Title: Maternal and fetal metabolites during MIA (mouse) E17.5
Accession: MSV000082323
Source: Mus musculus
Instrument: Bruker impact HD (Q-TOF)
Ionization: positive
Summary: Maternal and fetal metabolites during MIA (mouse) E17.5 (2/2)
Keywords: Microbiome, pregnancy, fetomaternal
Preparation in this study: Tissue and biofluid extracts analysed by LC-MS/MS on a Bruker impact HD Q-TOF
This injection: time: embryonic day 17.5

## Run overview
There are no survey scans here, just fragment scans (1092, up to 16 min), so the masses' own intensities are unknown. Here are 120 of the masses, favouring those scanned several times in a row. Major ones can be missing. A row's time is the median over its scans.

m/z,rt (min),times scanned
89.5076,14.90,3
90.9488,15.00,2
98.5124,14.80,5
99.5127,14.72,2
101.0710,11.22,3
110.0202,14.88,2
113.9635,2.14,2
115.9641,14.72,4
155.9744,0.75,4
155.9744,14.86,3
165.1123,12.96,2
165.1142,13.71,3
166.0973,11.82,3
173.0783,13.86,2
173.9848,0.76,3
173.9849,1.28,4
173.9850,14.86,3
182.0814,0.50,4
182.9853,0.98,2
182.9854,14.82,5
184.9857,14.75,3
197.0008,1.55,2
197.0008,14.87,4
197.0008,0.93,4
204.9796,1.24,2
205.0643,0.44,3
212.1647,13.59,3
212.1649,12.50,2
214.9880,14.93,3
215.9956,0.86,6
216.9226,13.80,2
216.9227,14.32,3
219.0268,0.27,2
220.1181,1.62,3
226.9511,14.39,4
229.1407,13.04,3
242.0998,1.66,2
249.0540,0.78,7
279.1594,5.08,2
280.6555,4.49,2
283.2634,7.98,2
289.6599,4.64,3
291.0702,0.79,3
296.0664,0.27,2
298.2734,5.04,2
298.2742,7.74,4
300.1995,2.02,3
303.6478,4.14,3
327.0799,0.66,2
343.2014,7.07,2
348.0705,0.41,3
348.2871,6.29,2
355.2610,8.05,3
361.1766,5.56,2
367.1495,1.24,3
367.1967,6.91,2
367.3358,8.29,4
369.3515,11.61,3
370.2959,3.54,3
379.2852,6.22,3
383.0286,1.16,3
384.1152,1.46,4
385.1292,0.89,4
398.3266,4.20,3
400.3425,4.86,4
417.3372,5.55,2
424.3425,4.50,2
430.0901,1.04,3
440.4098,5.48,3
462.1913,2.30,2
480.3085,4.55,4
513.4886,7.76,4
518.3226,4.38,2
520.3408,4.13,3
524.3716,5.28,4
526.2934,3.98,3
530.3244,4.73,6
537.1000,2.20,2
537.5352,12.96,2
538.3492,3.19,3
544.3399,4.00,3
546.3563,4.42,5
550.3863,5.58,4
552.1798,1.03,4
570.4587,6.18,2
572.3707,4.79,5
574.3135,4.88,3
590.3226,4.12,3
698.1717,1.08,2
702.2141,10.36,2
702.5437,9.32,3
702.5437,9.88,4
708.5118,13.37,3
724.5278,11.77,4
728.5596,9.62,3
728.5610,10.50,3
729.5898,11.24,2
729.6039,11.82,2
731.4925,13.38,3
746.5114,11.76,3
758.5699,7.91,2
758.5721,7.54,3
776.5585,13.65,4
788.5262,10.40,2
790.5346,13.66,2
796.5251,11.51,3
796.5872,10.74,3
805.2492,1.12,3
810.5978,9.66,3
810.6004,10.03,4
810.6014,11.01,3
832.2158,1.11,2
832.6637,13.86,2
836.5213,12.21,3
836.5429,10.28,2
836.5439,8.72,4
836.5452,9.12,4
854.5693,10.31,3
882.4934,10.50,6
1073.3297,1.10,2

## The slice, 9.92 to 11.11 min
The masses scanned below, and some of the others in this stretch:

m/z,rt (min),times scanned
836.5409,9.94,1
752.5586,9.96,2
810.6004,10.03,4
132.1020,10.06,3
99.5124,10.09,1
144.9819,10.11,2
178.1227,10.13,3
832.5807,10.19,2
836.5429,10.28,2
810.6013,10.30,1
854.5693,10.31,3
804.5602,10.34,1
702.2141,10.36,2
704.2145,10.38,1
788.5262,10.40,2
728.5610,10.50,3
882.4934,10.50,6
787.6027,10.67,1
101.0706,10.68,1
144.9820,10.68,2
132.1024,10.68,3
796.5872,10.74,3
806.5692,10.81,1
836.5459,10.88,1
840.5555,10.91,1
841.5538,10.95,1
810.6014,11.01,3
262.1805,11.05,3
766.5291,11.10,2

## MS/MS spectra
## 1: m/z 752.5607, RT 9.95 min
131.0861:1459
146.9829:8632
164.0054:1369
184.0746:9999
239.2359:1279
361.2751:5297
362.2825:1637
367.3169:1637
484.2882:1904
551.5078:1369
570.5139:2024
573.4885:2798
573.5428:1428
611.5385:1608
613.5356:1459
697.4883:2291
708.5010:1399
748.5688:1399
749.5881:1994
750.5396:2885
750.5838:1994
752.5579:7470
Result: Ion formula probably C43H79NO7P+.

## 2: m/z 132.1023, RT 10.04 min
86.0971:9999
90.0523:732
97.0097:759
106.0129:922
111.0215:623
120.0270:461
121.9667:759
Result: C6H14NO2+; most likely C6H13NO2 as [M+H]+. No structure assigned. Likely class: Carboxylic acids and derivatives. This scan alone may not settle the call.
Ranked candidates for C6H13NO2 [M+H]+:
- Leucine, CC(C)CC(N)C(=O)O: 0.38
- Isoleucine, CCC(C)C(N)C(=O)O: 0.08
- other: 0.54
Peak assignments:
- 86.0971 C5H12N+ (CH2O2 lost)

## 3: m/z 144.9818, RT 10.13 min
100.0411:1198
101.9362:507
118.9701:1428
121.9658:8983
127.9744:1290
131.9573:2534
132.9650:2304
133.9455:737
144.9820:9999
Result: Likely inorganic or metal-containing ion.

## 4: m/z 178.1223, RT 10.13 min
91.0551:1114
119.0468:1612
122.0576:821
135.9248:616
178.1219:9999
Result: Ion formula probably C11H16NO+.

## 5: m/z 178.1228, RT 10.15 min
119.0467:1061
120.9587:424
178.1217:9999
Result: Ion formula C11H16NO+; adduct and structure open. This scan alone may not settle the call.

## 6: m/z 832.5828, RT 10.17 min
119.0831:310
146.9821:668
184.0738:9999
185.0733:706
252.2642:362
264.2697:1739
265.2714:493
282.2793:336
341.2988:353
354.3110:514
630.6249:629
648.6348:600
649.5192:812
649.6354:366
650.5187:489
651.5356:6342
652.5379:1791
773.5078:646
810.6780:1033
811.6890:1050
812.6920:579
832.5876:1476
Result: A weak lead: PC 40:7, C48H82NO8P, [M+H]+.
Peak assignments:
- 184.0738 C5H15NO4P+
- 649.5192 C43H69O4+
- 651.5356 C43H71O4+
- 773.5078 C45H74O8P+ (C3H9N lost)
- 832.5876 precursor

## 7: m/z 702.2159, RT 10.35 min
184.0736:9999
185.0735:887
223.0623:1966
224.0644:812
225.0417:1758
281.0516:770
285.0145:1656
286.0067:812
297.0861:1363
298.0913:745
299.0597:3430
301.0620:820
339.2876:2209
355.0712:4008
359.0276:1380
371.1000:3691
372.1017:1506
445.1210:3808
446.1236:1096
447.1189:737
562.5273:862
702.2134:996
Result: Likely siloxane background ion. This scan alone may not settle the call.

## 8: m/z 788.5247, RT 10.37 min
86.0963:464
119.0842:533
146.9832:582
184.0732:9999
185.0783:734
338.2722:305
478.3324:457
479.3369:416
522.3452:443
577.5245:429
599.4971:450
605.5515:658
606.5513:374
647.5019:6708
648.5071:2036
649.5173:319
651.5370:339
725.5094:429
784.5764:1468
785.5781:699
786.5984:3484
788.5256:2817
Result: Ion formula C45H75NO8P+; adduct and structure open. Likely class: Glycerophospholipids.
Peak assignments:
- 86.0963 C5H12N+
- 146.9832 C4H4O4P+
- 184.0732 C5H15NO4P+
- 478.3324 C31H44NO3+
- 647.5019 C43H67O4+
- 788.5256 precursor

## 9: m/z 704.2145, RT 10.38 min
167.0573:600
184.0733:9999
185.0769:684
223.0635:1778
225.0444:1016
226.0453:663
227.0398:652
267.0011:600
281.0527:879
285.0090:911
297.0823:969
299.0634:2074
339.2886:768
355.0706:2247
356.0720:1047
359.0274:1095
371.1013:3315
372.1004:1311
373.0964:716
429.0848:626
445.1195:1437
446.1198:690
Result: Likely siloxane background ion.

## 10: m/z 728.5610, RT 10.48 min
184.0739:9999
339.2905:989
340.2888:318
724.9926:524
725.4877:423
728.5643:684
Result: Ion formula C41H79NO7P+; adduct and structure open. Likely class: Glycerophospholipids.
Peak assignments:
- 184.0739 C5H15NO4P+
- 728.5643 precursor

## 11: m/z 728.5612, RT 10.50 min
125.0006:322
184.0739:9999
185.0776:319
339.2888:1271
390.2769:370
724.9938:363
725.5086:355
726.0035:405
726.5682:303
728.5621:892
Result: Ion formula C41H79NO7P+; adduct and structure open.
Peak assignments:
- 184.0739 C5H15NO4P+
- 339.2888 C21H39O3+
- 728.5621 precursor

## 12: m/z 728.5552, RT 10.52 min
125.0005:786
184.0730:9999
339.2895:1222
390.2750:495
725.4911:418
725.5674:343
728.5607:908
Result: Ion formula C41H79NO7P+; adduct and structure open.
Peak assignments:
- 125.0005 C2H6O4P+
- 184.0730 C5H15NO4P+
- 339.2895 C21H39O3+
- 390.2750 C20H41NO4P+
- 728.5607 precursor

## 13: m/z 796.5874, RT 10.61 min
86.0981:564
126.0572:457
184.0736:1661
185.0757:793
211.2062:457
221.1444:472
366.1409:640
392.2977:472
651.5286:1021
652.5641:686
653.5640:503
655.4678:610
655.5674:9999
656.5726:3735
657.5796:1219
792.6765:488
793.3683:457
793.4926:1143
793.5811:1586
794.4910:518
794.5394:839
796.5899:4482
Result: Ion formula C45H83NO8P+; adduct and structure open. Likely class: Glycerophospholipids.
Peak assignments:
- 184.0736 C5H15NO4P+
- 211.2062 C14H27O+
- 653.5640 C40H78O4P+
- 655.4678 C37H68O7P+
- 655.5674 C43H75O4+
- 657.5796 C43H77O4+
- 796.5899 precursor

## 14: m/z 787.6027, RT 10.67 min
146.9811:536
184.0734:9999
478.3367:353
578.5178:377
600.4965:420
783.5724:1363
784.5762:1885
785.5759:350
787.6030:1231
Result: Ion formula C44H85NO8P+; adduct and structure open. Likely class: Glycerophospholipids. What was isolated is the M+1 isotope of that ion.

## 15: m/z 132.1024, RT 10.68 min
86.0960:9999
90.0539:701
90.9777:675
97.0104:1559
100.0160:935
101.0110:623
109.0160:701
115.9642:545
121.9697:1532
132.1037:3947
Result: C6H14NO2+; most likely C6H13NO2 as [M+H]+. No structure assigned. Likely class: Carboxylic acids and derivatives.
Ranked candidates for C6H13NO2 [M+H]+:
- Leucine, CC(C)CC(N)C(=O)O: 0.25
- Isoleucine, CCC(C)C(N)C(=O)O: 0.07
- other: 0.68
Peak assignments:
- 86.0960 C5H12N+ (CH2O2 lost)
- 90.0539 C3H8NO2+ (C3H6 lost)

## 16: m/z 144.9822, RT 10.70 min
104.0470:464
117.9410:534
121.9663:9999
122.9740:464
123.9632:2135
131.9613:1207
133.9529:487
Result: Likely inorganic or metal-containing ion.

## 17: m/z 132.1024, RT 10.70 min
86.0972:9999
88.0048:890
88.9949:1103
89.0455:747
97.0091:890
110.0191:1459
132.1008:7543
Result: C6H14NO2+; most likely C6H13NO2 as [M+H]+. No structure assigned. Likely class: Carboxylic acids and derivatives. This scan alone may not settle the call.
Ranked candidates for C6H13NO2 [M+H]+:
- Leucine, CC(C)CC(N)C(=O)O: 0.47
- Isoleucine, CCC(C)C(N)C(=O)O: 0.06
- other: 0.47
Peak assignments:
- 86.0972 C5H12N+ (CH2O2 lost)
- 132.1008 precursor

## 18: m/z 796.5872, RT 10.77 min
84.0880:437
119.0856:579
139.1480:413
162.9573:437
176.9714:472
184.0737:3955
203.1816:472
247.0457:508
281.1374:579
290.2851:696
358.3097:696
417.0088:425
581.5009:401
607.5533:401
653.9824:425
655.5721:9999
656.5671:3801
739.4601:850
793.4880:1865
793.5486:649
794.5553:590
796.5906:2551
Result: Ion formula C45H83NO8P+; adduct and structure open.

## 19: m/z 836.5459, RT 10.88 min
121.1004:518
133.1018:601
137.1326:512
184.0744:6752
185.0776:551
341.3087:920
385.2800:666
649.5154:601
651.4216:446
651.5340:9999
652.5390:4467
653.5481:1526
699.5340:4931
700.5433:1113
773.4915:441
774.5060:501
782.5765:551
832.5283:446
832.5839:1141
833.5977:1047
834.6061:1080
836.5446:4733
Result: C46H79NO10P+; most likely C46H78NO10P as [M+H]+. No structure assigned. Likely class: Glycerophospholipids.
Peak assignments:
- 121.1004 C9H13+
- 133.1018 C10H13+
- 137.1326 C10H17+
- 649.5154 C36H74O7P+
- 651.4216 C33H64O10P+
- 651.5340 C43H71O4+
- 653.5481 C43H73O4+
- 700.5433 C43H75NO4P+
- 774.5060 C44H73NO8P+ (C2H6O2 lost)
- 836.5446 precursor

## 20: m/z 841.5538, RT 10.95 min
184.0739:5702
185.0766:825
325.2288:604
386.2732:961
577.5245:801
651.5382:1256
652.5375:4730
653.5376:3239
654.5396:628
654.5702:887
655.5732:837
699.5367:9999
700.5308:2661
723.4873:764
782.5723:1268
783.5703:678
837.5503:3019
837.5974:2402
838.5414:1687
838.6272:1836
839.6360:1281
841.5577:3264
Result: Ion formula probably C49H79NO8P+. What was isolated is the M+1 isotope of that ion.

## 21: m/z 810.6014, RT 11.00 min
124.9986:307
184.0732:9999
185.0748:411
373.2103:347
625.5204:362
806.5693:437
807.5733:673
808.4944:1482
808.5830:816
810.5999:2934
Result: C46H85NO8P+; most likely C46H84NO8P as [M+H]+. No structure assigned. Likely class: Glycerophospholipids.
Peak assignments:
- 184.0732 C5H15NO4P+
- 810.5999 precursor

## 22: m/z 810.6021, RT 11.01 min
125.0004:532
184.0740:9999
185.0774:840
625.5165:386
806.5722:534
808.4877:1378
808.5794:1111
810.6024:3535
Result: C46H85NO8P+; most likely C46H84NO8P as [M+H]+. No structure assigned. Likely class: Glycerophospholipids.
Peak assignments:
- 125.0004 C2H6O4P+
- 184.0740 C5H15NO4P+
- 810.6024 precursor

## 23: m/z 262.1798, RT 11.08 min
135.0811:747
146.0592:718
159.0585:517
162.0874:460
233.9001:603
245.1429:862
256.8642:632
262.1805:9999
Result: Ion formula probably C16H24NO2+. This scan alone may not settle the call.

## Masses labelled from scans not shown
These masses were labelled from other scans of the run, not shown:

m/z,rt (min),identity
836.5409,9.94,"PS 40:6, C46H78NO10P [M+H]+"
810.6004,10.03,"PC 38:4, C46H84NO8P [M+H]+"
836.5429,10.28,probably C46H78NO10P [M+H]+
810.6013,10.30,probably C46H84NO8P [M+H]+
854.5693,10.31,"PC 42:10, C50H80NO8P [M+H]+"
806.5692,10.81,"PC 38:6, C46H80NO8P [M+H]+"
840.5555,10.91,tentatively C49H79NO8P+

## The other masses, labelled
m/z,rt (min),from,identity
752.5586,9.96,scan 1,tentatively C43H79NO7P+
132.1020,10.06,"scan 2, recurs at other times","probably C6H13NO2 [M+H]+ (perhaps background, or a peak's tail)"
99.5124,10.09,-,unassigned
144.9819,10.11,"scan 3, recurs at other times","probably an inorganic or metal-containing ion (perhaps background, or a peak's tail)"
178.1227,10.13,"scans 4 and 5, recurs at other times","tentatively C11H16NO+ (perhaps background, or a peak's tail)"
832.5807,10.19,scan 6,"tentatively PC 40:7, C48H82NO8P [M+H]+"
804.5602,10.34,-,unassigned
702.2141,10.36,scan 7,probably a siloxane background ion
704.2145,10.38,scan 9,probably a siloxane background ion
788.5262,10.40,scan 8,C45H75NO8P+
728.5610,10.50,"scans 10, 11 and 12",C41H79NO7P+
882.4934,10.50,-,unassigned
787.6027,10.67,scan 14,perhaps an isotope peak of C44H85NO8P+
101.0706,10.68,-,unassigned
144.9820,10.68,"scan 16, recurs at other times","probably an inorganic or metal-containing ion (perhaps background, or a peak's tail)"
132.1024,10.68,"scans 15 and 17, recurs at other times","probably C6H13NO2 [M+H]+ (perhaps background, or a peak's tail)"
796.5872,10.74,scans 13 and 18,C45H83NO8P+
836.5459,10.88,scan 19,probably C46H78NO10P [M+H]+
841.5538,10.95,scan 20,perhaps an isotope peak of C49H79NO8P+
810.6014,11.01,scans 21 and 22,probably C46H84NO8P [M+H]+
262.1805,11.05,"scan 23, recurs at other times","tentatively C16H24NO2+ (perhaps background, or a peak's tail)"
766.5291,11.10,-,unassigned